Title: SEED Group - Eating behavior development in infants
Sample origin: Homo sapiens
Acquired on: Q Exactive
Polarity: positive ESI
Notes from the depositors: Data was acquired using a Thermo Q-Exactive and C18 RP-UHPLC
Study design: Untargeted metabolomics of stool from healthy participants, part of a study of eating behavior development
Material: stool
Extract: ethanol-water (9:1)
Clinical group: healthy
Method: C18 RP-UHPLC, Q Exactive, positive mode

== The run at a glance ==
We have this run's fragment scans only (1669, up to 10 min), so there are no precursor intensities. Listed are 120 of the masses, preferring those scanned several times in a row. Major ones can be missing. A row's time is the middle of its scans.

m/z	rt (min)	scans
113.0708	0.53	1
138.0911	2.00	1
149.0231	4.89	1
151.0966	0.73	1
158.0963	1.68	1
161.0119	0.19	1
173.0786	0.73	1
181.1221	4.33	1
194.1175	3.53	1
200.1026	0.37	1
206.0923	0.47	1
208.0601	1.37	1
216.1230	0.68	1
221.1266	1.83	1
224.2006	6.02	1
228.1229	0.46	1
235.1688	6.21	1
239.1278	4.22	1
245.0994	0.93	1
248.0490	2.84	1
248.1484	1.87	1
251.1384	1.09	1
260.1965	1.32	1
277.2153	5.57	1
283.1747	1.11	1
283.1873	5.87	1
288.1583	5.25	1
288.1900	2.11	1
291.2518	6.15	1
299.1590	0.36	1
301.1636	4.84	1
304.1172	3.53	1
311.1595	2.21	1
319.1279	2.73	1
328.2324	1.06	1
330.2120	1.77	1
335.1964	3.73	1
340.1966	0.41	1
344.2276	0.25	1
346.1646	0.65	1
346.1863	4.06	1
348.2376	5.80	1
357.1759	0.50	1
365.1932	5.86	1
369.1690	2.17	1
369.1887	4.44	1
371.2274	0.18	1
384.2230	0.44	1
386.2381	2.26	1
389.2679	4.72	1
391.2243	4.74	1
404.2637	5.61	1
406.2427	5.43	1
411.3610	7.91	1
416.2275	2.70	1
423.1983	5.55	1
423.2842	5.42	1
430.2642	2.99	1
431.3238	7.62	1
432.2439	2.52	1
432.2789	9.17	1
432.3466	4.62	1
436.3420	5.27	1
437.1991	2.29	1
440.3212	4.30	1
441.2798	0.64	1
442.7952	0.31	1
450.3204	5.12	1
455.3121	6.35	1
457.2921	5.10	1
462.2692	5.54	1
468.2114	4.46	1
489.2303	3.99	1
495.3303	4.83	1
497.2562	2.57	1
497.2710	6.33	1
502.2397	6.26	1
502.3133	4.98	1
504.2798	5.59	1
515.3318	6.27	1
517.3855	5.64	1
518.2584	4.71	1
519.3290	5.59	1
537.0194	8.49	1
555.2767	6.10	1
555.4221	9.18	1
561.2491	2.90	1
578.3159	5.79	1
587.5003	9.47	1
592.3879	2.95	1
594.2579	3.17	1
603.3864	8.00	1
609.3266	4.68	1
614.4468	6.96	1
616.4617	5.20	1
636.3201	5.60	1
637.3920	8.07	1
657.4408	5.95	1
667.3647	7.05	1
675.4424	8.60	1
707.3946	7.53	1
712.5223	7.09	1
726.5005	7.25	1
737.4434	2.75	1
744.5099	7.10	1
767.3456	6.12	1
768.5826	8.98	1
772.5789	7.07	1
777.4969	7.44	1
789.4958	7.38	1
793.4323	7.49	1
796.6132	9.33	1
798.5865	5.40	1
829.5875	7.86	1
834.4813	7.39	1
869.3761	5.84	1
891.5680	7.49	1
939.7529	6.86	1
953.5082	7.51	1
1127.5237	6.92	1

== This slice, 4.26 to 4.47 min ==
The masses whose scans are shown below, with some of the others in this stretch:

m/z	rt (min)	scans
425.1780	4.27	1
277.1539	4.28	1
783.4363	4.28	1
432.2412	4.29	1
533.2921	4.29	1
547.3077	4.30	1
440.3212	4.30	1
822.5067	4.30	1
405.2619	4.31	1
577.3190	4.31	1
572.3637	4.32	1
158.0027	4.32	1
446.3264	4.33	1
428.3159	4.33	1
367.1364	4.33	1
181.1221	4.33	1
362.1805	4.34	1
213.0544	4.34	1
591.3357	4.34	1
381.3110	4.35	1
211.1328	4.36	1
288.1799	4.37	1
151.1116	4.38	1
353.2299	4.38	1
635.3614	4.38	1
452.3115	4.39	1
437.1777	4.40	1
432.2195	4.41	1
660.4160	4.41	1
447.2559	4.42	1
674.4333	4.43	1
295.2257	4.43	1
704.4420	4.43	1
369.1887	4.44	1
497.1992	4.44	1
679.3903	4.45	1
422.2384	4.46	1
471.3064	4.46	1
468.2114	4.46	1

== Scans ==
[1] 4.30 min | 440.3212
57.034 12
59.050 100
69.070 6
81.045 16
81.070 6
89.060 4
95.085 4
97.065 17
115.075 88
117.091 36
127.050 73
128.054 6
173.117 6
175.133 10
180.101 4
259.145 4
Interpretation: C21H46NO8+; most likely C21H42O8 as [M+NH4]+. No structure assigned. Likely class: Organooxygen compounds.
Structure candidates for C21H42O8 [M+NH4]+, most likely first: CC(O)COC(C)COC(C)COC(C)COC(C)COC(C)COCC1CO1 (in silico): 0.10 | CC(=O)COC(C)COC(C)COC(C)COC(C)COC(C)COC(C)CO (in silico): 0.03 | something else: 0.87
Peak formulas, by exact mass: 57.034 = C3H5O+ | 59.050 = C3H7O+ | 69.070 = C5H9+ | 81.070 = C6H9+ | 89.060 = C4H9O2+ | 95.085 = C7H11+ | 97.065 = C6H9O+ | 115.075 = C6H11O2+ | 117.091 = C6H13O2+ | 173.117 = C9H17O3+ | 175.133 = C9H19O3+ | 180.101 = C10H14NO2+

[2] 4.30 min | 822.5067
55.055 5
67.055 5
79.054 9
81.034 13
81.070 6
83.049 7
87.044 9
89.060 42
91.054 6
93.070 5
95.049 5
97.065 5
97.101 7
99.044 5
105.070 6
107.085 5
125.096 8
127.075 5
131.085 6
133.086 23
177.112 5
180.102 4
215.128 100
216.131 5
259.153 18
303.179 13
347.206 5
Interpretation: C37H76NO18+; most likely C37H72O18 as [M+NH4]+. No structure assigned.
Structure candidates for C37H72O18 [M+NH4]+, most likely first: O=C(O)CCCCCCCC(=O)OCCOCCOCCOCCOCCOCCOCCOCCOCCOCCOCCOCCOCCOCCO (in silico): 0.17 | something else: 0.83
Peak formulas, by exact mass: 55.055 = C4H7+ | 67.055 = C5H7+ | 79.054 = C6H7+ | 81.034 = C5H5O+ | 81.070 = C6H9+ | 83.049 = C5H7O+ | 87.044 = C4H7O2+ | 89.060 = C4H9O2+ | 91.054 = C7H7+ | 93.070 = C7H9+ | 95.049 = C6H7O+ | 97.065 = C6H9O+ | 97.101 = C7H13+ | 99.044 = C5H7O2+ | 105.070 = C8H9+ | 107.085 = C8H11+ | 125.096 = C8H13O+ | 127.075 = C7H11O2+ | 131.085 = C10H11+ | 177.112 = C8H17O4+ | 180.102 = C10H14NO2+ | 215.128 = C11H19O4+ | 259.153 = C13H23O5+ | 303.179 = C15H27O6+ | 347.206 = C17H31O7+

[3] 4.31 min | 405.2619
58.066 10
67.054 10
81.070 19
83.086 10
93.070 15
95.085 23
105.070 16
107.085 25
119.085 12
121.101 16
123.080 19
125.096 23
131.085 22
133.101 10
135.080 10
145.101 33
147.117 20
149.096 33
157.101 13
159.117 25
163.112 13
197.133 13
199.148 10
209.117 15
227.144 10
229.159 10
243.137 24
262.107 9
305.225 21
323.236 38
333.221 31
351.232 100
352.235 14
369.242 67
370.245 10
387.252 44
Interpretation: C24H37O5+; most likely C24H36O5 as [M+H]+. No structure assigned.
Structure candidates for C24H36O5 [M+H]+, most likely first: 12alpha-hydroxy-3,7-diketocholanic acid, CC(CCC(=O)O)C1CCC2C3C(=O)CC4CC(=O)CCC4(C)C3CC(O)C12C: 0.15 | 3alpha,12alpha-Dihydroxy-6-oxo-5beta-chol-7-en-24-oic Acid, CC(CCC(=O)O)C1CCC2C3=CC(=O)C4CC(O)CCC4(C)C3CC(O)C21C: 0.09 | 6,7-diketolithocholic acid, CC(CCC(=O)O)C1CCC2C3C(=O)C(=O)C4CC(O)CCC4(C)C3CCC12C: 0.04 | 3alpha-Hydroxy-1,7-dioxo-5beta-cholan-24-oic Acid, CC(CCC(=O)O)C1CCC2C3C(=O)CC4CC(O)CC(=O)C4(C)C3CCC12C: 0.04 | 2beta,3beta-Dihydroxy-6-oxo-5alpha-chol-7-en-24-oic acid, CC(CCC(=O)O)C1CCC2C3=CC(=O)C4CC(O)C(O)CC4(C)C3CCC21C: 0.03 | something else: 0.65
Peak formulas, by exact mass: 67.054 = C5H7+ | 81.070 = C6H9+ | 83.086 = C6H11+ | 93.070 = C7H9+ | 95.085 = C7H11+ | 105.070 = C8H9+ | 107.085 = C8H11+ | 119.085 = C9H11+ | 121.101 = C9H13+ | 123.080 = C8H11O+ | 125.096 = C8H13O+ | 131.085 = C10H11+ | 135.080 = C9H11O+ | 145.101 = C11H13+ | 147.117 = C11H15+ | 149.096 = C10H13O+ | 157.101 = C12H13+ | 159.117 = C12H15+ | 163.112 = C11H15O+ | 197.133 = C15H17+ | 199.148 = C15H19+ | 209.117 = C12H17O3+ | 227.144 = C16H19O+ | 229.159 = C16H21O+ | 243.137 = C16H19O2+ | 305.225 = C23H29+ | 323.236 = C23H31O+ | 333.221 = C24H29O+ | 351.232 = C24H31O2+ (3 H2O lost) | 369.242 = C24H33O3+ (2 H2O lost) | 387.252 = C24H35O4+ (H2O lost)

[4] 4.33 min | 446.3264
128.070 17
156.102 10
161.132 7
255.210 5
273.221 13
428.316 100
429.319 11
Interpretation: Ion formula C27H44NO4+; adduct and structure open. Likely class: Steroids and steroid derivatives.
Peak formulas, by exact mass: 128.070 = C6H10NO2+ | 156.102 = C8H14NO2+ | 161.132 = C12H17+ | 255.210 = C19H27+ | 273.221 = C19H29O+ | 428.316 = C27H42NO3+ (H2O lost)

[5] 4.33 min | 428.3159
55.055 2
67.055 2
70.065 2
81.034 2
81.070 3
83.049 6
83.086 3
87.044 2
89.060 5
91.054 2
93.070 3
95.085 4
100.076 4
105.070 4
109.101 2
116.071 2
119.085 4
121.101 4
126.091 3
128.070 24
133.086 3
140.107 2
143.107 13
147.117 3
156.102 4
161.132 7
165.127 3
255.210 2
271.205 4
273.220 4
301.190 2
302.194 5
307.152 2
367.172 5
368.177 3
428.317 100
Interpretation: Ion formula C27H42NO3+; adduct and structure open.
Peak formulas, by exact mass: 55.055 = C4H7+ | 67.055 = C5H7+ | 70.065 = C4H8N+ | 81.034 = C5H5O+ | 81.070 = C6H9+ | 83.049 = C5H7O+ | 83.086 = C6H11+ | 87.044 = C4H7O2+ | 91.054 = C7H7+ | 93.070 = C7H9+ | 95.085 = C7H11+ | 100.076 = C5H10NO+ | 105.070 = C8H9+ | 109.101 = C8H13+ | 116.071 = C5H10NO2+ | 119.085 = C9H11+ | 121.101 = C9H13+ | 126.091 = C7H12NO+ | 128.070 = C6H10NO2+ | 140.107 = C8H14NO+ | 143.107 = C8H15O2+ | 147.117 = C11H15+ | 156.102 = C8H14NO2+ | 161.132 = C12H17+ | 165.127 = C11H17O+ | 255.210 = C19H27+ | 271.205 = C19H27O+ | 273.220 = C19H29O+ | 428.317 = precursor

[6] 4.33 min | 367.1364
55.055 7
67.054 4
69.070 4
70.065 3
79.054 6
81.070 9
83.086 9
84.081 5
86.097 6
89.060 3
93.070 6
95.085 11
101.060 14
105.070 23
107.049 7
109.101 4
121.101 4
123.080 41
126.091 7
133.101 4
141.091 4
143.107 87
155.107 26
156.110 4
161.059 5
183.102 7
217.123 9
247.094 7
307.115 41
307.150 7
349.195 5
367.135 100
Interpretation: C16H24NaO8+; most likely C16H24O8 as [M+Na]+. No structure assigned.
Structure candidates for C16H24O8 [M+Na]+, most likely first: CC(=O)OC1C(C)C(C)C(OC(C)=O)C(OC(C)=O)C1OC(C)=O: 0.25 | [(2R,3S)-2,3,5-triacetyloxyoct-7-enyl] acetate, C=CCC(CC(OC(C)=O)C(COC(C)=O)OC(C)=O)OC(C)=O: 0.06 | (2,3,4-triacetyloxy-5-methylcyclohexyl)methyl acetate, CC(=O)OCC1CC(C)C(OC(C)=O)C(OC(C)=O)C1OC(C)=O: 0.05 | [(1R,2S,5R,6S)-2,5,6-triacetyloxycyclooctyl] acetate, CC(=O)OC1CCC(OC(C)=O)C(OC(C)=O)CCC1OC(C)=O: 0.04 | something else: 0.60
Peak formulas, by exact mass: 55.055 = C4H7+ | 67.054 = C5H7+ | 69.070 = C5H9+ | 79.054 = C6H7+ | 81.070 = C6H9+ | 83.086 = C6H11+ | 89.060 = C4H9O2+ | 93.070 = C7H9+ | 95.085 = C7H11+ | 101.060 = C5H9O2+ | 105.070 = C8H9+ | 107.049 = C7H7O+ | 109.101 = C8H13+ | 121.101 = C9H13+ | 123.080 = C8H11O+ | 141.091 = C8H13O2+ | 143.107 = C8H15O2+ | 155.107 = C9H15O2+ | 161.059 = C10H9O2+ | 183.102 = C10H15O3+ | 217.123 = C14H17O2+ | 247.094 = C12H16NaO4+ | 307.115 = C14H20NaO6+ (C2H4O2 lost) | 367.135 = precursor

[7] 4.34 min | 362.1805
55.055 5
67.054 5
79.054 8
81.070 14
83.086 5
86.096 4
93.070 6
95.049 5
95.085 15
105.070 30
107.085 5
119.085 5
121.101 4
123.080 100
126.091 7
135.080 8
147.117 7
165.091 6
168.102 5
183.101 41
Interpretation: Comes out with scan 6, and the two masses fit one molecule, C16H24O8, as [M+Na]+ there and [M+NH4]+ here. That would make the ion C16H28NO8+.
Peak formulas, by exact mass: 55.055 = C4H7+ | 67.054 = C5H7+ | 79.054 = C6H7+ | 81.070 = C6H9+ | 83.086 = C6H11+ | 93.070 = C7H9+ | 95.049 = C6H7O+ | 95.085 = C7H11+ | 105.070 = C8H9+ | 107.085 = C8H11+ | 119.085 = C9H11+ | 121.101 = C9H13+ | 123.080 = C8H11O+ | 135.080 = C9H11O+ | 147.117 = C11H15+ | 165.091 = C10H13O2+ | 168.102 = C9H14NO2+ | 183.101 = C10H15O3+

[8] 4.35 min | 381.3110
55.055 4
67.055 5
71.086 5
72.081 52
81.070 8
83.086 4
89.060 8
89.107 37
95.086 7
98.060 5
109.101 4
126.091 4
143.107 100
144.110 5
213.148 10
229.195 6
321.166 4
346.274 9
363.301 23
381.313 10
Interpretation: C22H41N2O3+; most likely C22H40N2O3 as [M+H]+. No structure assigned.
Structure candidates for C22H40N2O3 [M+H]+, most likely first: CCCCCC(O)C=CC1CCC(=O)C1CCCCC(=O)NCCCCN (in silico): 0.11 | something else: 0.89
Peak formulas, by exact mass: 55.055 = C4H7+ | 67.055 = C5H7+ | 71.086 = C5H11+ | 72.081 = C4H10N+ | 81.070 = C6H9+ | 83.086 = C6H11+ | 89.107 = C4H13N2+ | 95.086 = C7H11+ | 98.060 = C5H8NO+ | 109.101 = C8H13+ | 126.091 = C7H12NO+ | 143.107 = C8H15O2+ | 213.148 = C12H21O3+ | 346.274 = C22H36NO2+ (H2O + NH3 lost) | 363.301 = C22H39N2O2+ (H2O lost) | 381.313 = precursor

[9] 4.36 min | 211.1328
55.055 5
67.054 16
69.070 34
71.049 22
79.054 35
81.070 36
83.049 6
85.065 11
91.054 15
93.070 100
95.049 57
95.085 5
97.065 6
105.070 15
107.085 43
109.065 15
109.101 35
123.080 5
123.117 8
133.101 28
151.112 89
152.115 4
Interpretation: Ion formula C12H19O3+; adduct and structure open.
Peak formulas, by exact mass: 55.055 = C4H7+ | 67.054 = C5H7+ | 69.070 = C5H9+ | 71.049 = C4H7O+ | 79.054 = C6H7+ | 81.070 = C6H9+ | 83.049 = C5H7O+ | 85.065 = C5H9O+ | 91.054 = C7H7+ | 93.070 = C7H9+ | 95.049 = C6H7O+ | 95.085 = C7H11+ | 97.065 = C6H9O+ | 105.070 = C8H9+ | 107.085 = C8H11+ | 109.065 = C7H9O+ | 109.101 = C8H13+ | 123.080 = C8H11O+ (C4H8O2 lost) | 123.117 = C9H15+ (C3H4O3 lost) | 151.112 = C10H15O+ (C2H4O2 lost)

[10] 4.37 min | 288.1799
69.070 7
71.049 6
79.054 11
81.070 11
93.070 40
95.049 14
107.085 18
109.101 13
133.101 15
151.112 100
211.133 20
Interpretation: C14H26NO5+; most likely C14H22O5 as [M+NH4]+. No structure assigned.
Peak formulas, by exact mass: 69.070 = C5H9+ | 71.049 = C4H7O+ | 79.054 = C6H7+ | 81.070 = C6H9+ | 93.070 = C7H9+ | 95.049 = C6H7O+ | 107.085 = C8H11+ | 109.101 = C8H13+ | 151.112 = C10H15O+ | 211.133 = C12H19O3+ (C2H7NO2 lost)

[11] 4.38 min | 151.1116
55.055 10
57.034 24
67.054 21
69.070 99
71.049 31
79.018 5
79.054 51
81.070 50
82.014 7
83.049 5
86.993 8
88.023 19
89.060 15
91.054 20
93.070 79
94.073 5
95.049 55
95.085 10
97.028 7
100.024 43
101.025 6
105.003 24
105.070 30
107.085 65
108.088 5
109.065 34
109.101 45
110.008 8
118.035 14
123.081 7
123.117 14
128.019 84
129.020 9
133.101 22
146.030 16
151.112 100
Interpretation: Ion formula C10H15O+; adduct and structure open.
Peak formulas, by exact mass: 55.055 = C4H7+ (C6H8O lost) | 57.034 = C3H5O+ (C7H10 lost) | 67.054 = C5H7+ (C5H8O lost) | 69.070 = C5H9+ (C5H6O lost) | 71.049 = C4H7O+ (C6H8 lost) | 79.018 = C5H3O+ (C5H12 lost) | 79.054 = C6H7+ (C4H8O lost) | 81.070 = C6H9+ (C4H6O lost) | 83.049 = C5H7O+ (C5H8 lost) | 91.054 = C7H7+ (C3H8O lost) | 93.070 = C7H9+ (C3H6O lost) | 95.049 = C6H7O+ (C4H8 lost) | 95.085 = C7H11+ (C3H4O lost) | 105.070 = C8H9+ (C2H6O lost) | 107.085 = C8H11+ (C2H4O lost) | 109.065 = C7H9O+ (C3H6 lost) | 109.101 = C8H13+ (C2H2O lost) | 123.081 = C8H11O+ (C2H4 lost) | 123.117 = C9H15+ (CO lost) | 151.112 = precursor

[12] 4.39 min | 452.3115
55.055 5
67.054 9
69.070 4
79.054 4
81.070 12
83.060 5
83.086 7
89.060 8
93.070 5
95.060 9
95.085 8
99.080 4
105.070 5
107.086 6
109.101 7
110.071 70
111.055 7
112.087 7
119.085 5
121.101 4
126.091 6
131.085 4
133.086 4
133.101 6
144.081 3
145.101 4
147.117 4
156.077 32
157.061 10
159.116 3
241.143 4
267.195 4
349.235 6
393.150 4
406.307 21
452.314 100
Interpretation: C24H42N3O5+; most likely C24H41N3O5 as [M+H]+. No structure assigned.
Structure candidates for C24H41N3O5 [M+H]+, most likely first: O=C(O)CCCCCCCCCCCCCCCCC(=O)NC(Cc1cnc[nH]1)C(=O)O (in silico): 0.11 | something else: 0.89
Peak formulas, by exact mass: 55.055 = C4H7+ | 67.054 = C5H7+ | 69.070 = C5H9+ | 79.054 = C6H7+ | 81.070 = C6H9+ | 83.060 = C4H7N2+ | 83.086 = C6H11+ | 93.070 = C7H9+ | 95.060 = C5H7N2+ | 95.085 = C7H11+ | 99.080 = C6H11O+ | 105.070 = C8H9+ | 107.086 = C8H11+ | 109.101 = C8H13+ | 110.071 = C5H8N3+ | 111.055 = C5H7N2O+ | 112.087 = C5H10N3+ | 119.085 = C9H11+ | 121.101 = C9H13+ | 126.091 = C7H12NO+ | 131.085 = C10H11+ | 144.081 = C10H10N+ | 145.101 = C11H13+ | 147.117 = C11H15+ | 156.077 = C6H10N3O2+ | 157.061 = C6H9N2O3+ | 159.116 = C12H15+ | 241.143 = C13H21O4+ | 267.195 = C16H27O3+ | 406.307 = C23H40N3O3+ (CH2O2 lost) | 452.314 = precursor

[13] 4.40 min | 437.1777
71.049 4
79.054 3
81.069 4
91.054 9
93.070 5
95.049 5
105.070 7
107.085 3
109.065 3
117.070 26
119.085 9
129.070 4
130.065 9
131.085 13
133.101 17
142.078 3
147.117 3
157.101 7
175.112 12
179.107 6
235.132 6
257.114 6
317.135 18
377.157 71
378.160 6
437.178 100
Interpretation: C20H30NaO9+; most likely C20H30O9 as [M+Na]+. No structure assigned.
Peak formulas, by exact mass: 71.049 = C4H7O+ | 79.054 = C6H7+ | 81.069 = C6H9+ | 91.054 = C7H7+ | 93.070 = C7H9+ | 95.049 = C6H7O+ | 105.070 = C8H9+ | 107.085 = C8H11+ | 109.065 = C7H9O+ | 117.070 = C9H9+ | 119.085 = C9H11+ | 129.070 = C10H9+ | 131.085 = C10H11+ | 147.117 = C11H15+ | 157.101 = C12H13+ | 175.112 = C12H15O+ | 179.107 = C11H15O2+ | 235.132 = C14H19O3+ | 257.114 = C14H18NaO3+ | 317.135 = C16H22NaO5+ | 377.157 = C18H26NaO7+ (C2H4O2 lost) | 437.178 = precursor

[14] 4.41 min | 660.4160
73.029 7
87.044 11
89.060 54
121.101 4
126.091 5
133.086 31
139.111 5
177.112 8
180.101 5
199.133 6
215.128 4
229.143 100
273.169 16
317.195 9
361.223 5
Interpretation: C30H62NO14+; most likely C30H58O14 as [M+NH4]+. No structure assigned.
Structure candidates for C30H58O14 [M+NH4]+, most likely first: O=C(CCCCCCCCC(=O)OCCOCCOCCOCCOCCO)OCCOCCOCCOCCOCCO (in silico): 0.11 | O=C(O)CCCCCCCCC(=O)OCCOCCOCCOCCOCCOCCOCCOCCOCCOCCO (in silico): 0.05 | something else: 0.84
Peak formulas, by exact mass: 73.029 = C3H5O2+ | 87.044 = C4H7O2+ | 89.060 = C4H9O2+ | 121.101 = C9H13+ | 139.111 = C9H15O+ | 177.112 = C8H17O4+ | 180.101 = C10H14NO2+ | 199.133 = C11H19O3+ | 215.128 = C11H19O4+ | 229.143 = C12H21O4+ | 273.169 = C14H25O5+ | 317.195 = C16H29O6+ | 361.223 = C18H33O7+

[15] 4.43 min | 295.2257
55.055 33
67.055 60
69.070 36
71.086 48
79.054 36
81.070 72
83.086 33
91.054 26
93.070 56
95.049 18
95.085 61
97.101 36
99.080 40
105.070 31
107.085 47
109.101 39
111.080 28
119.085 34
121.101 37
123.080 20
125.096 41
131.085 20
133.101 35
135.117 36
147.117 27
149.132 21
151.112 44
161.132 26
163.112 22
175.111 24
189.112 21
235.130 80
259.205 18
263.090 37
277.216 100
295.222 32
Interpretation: Ion formula C18H31O3+; adduct and structure open.
Peak formulas, by exact mass: 55.055 = C4H7+ | 67.055 = C5H7+ | 69.070 = C5H9+ | 71.086 = C5H11+ | 79.054 = C6H7+ | 81.070 = C6H9+ | 83.086 = C6H11+ | 91.054 = C7H7+ | 93.070 = C7H9+ | 95.049 = C6H7O+ | 95.085 = C7H11+ | 97.101 = C7H13+ | 99.080 = C6H11O+ | 105.070 = C8H9+ | 107.085 = C8H11+ | 109.101 = C8H13+ | 111.080 = C7H11O+ | 119.085 = C9H11+ | 121.101 = C9H13+ | 123.080 = C8H11O+ | 125.096 = C8H13O+ | 131.085 = C10H11+ | 135.117 = C10H15+ | 147.117 = C11H15+ | 149.132 = C11H17+ | 151.112 = C10H15O+ | 161.132 = C12H17+ | 163.112 = C11H15O+ | 259.205 = C18H27O+ (2 H2O lost) | 277.216 = C18H29O2+ (H2O lost)

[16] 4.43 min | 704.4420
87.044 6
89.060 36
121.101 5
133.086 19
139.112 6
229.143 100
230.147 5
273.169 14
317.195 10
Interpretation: C32H66NO15+; most likely C32H62O15 as [M+NH4]+. No structure assigned.
Structure candidates for C32H62O15 [M+NH4]+, most likely first: O=C(O)CCCCCCCCC(=O)OCCOCCOCCOCCOCCOCCOCCOCCOCCOCCOCCO (in silico): 0.12 | O=C(CCCCCCCCC(=O)OCCOCCOCCOCCOCCOCCO)OCCOCCOCCOCCOCCO (in silico): 0.04 | something else: 0.84
Peak formulas, by exact mass: 87.044 = C4H7O2+ | 89.060 = C4H9O2+ | 121.101 = C9H13+ | 139.112 = C9H15O+ | 229.143 = C12H21O4+ | 273.169 = C14H25O5+ | 317.195 = C16H29O6+

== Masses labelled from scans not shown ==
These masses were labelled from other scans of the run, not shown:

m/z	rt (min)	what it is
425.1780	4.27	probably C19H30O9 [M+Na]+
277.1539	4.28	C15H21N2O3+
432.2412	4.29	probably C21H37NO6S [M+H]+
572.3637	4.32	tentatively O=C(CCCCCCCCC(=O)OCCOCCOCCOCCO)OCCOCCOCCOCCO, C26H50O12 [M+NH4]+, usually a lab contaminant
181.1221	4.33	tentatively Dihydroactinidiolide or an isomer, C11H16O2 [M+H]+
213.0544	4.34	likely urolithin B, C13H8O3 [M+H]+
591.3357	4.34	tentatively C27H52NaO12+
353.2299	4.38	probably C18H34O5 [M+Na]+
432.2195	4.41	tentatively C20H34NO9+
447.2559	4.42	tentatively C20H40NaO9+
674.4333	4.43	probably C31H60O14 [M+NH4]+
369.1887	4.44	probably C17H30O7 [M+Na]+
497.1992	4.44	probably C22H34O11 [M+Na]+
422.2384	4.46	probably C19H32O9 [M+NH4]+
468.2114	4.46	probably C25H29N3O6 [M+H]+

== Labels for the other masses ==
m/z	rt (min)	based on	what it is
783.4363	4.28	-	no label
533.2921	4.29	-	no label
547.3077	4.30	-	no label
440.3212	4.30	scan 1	probably C21H42O8 [M+NH4]+
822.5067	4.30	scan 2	probably C37H72O18 [M+NH4]+, in a PEG-type series, so probably a contaminant
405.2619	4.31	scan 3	probably C24H36O5 [M+H]+
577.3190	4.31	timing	probably [M+Na]+ of the molecule that gives 572.3637 (tentatively O=C(CCCCCCCCC(=O)OCCOCCOCCOCCO)OCCOCCOCCOCCO), usually a lab contaminant
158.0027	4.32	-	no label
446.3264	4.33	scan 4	C27H44NO4+
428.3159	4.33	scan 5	C27H42NO3+
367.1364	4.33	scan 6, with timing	probably [M+Na]+ of the molecule that gives 362.1805 (C16H24O8)
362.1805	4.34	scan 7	probably C16H24O8 [M+NH4]+
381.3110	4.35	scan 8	probably C22H40N2O3 [M+H]+
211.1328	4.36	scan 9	C12H19O3+
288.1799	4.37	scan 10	probably C14H22O5 [M+NH4]+
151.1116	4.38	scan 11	C10H15O+
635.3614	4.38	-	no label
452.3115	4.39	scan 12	probably C24H41N3O5 [M+H]+
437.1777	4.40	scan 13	probably C20H30O9 [M+Na]+
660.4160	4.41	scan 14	probably C30H58O14 [M+NH4]+
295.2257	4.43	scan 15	C18H31O3+
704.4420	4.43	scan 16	probably C32H62O15 [M+NH4]+
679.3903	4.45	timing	probably [M+Na]+ of the molecule that gives 674.4333 (C31H60O14)
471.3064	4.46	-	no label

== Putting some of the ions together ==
- At 4.32 min, 2 masses probably come from one molecule, tentatively O=C(CCCCCCCCC(=O)OCCOCCOCCOCCO)OCCOCCOCCOCCO (C26H50O12), usually a lab contaminant: 572.3637 [M+NH4]+ and 577.3190 [M+Na]+.
- At 4.34 min, 2 masses probably come from one molecule, C16H24O8: 362.1805 [M+NH4]+ and 367.1364 [M+Na]+.
- At 4.43 min, 2 masses probably come from one molecule, C31H60O14: 674.4333 [M+NH4]+ and 679.3903 [M+Na]+.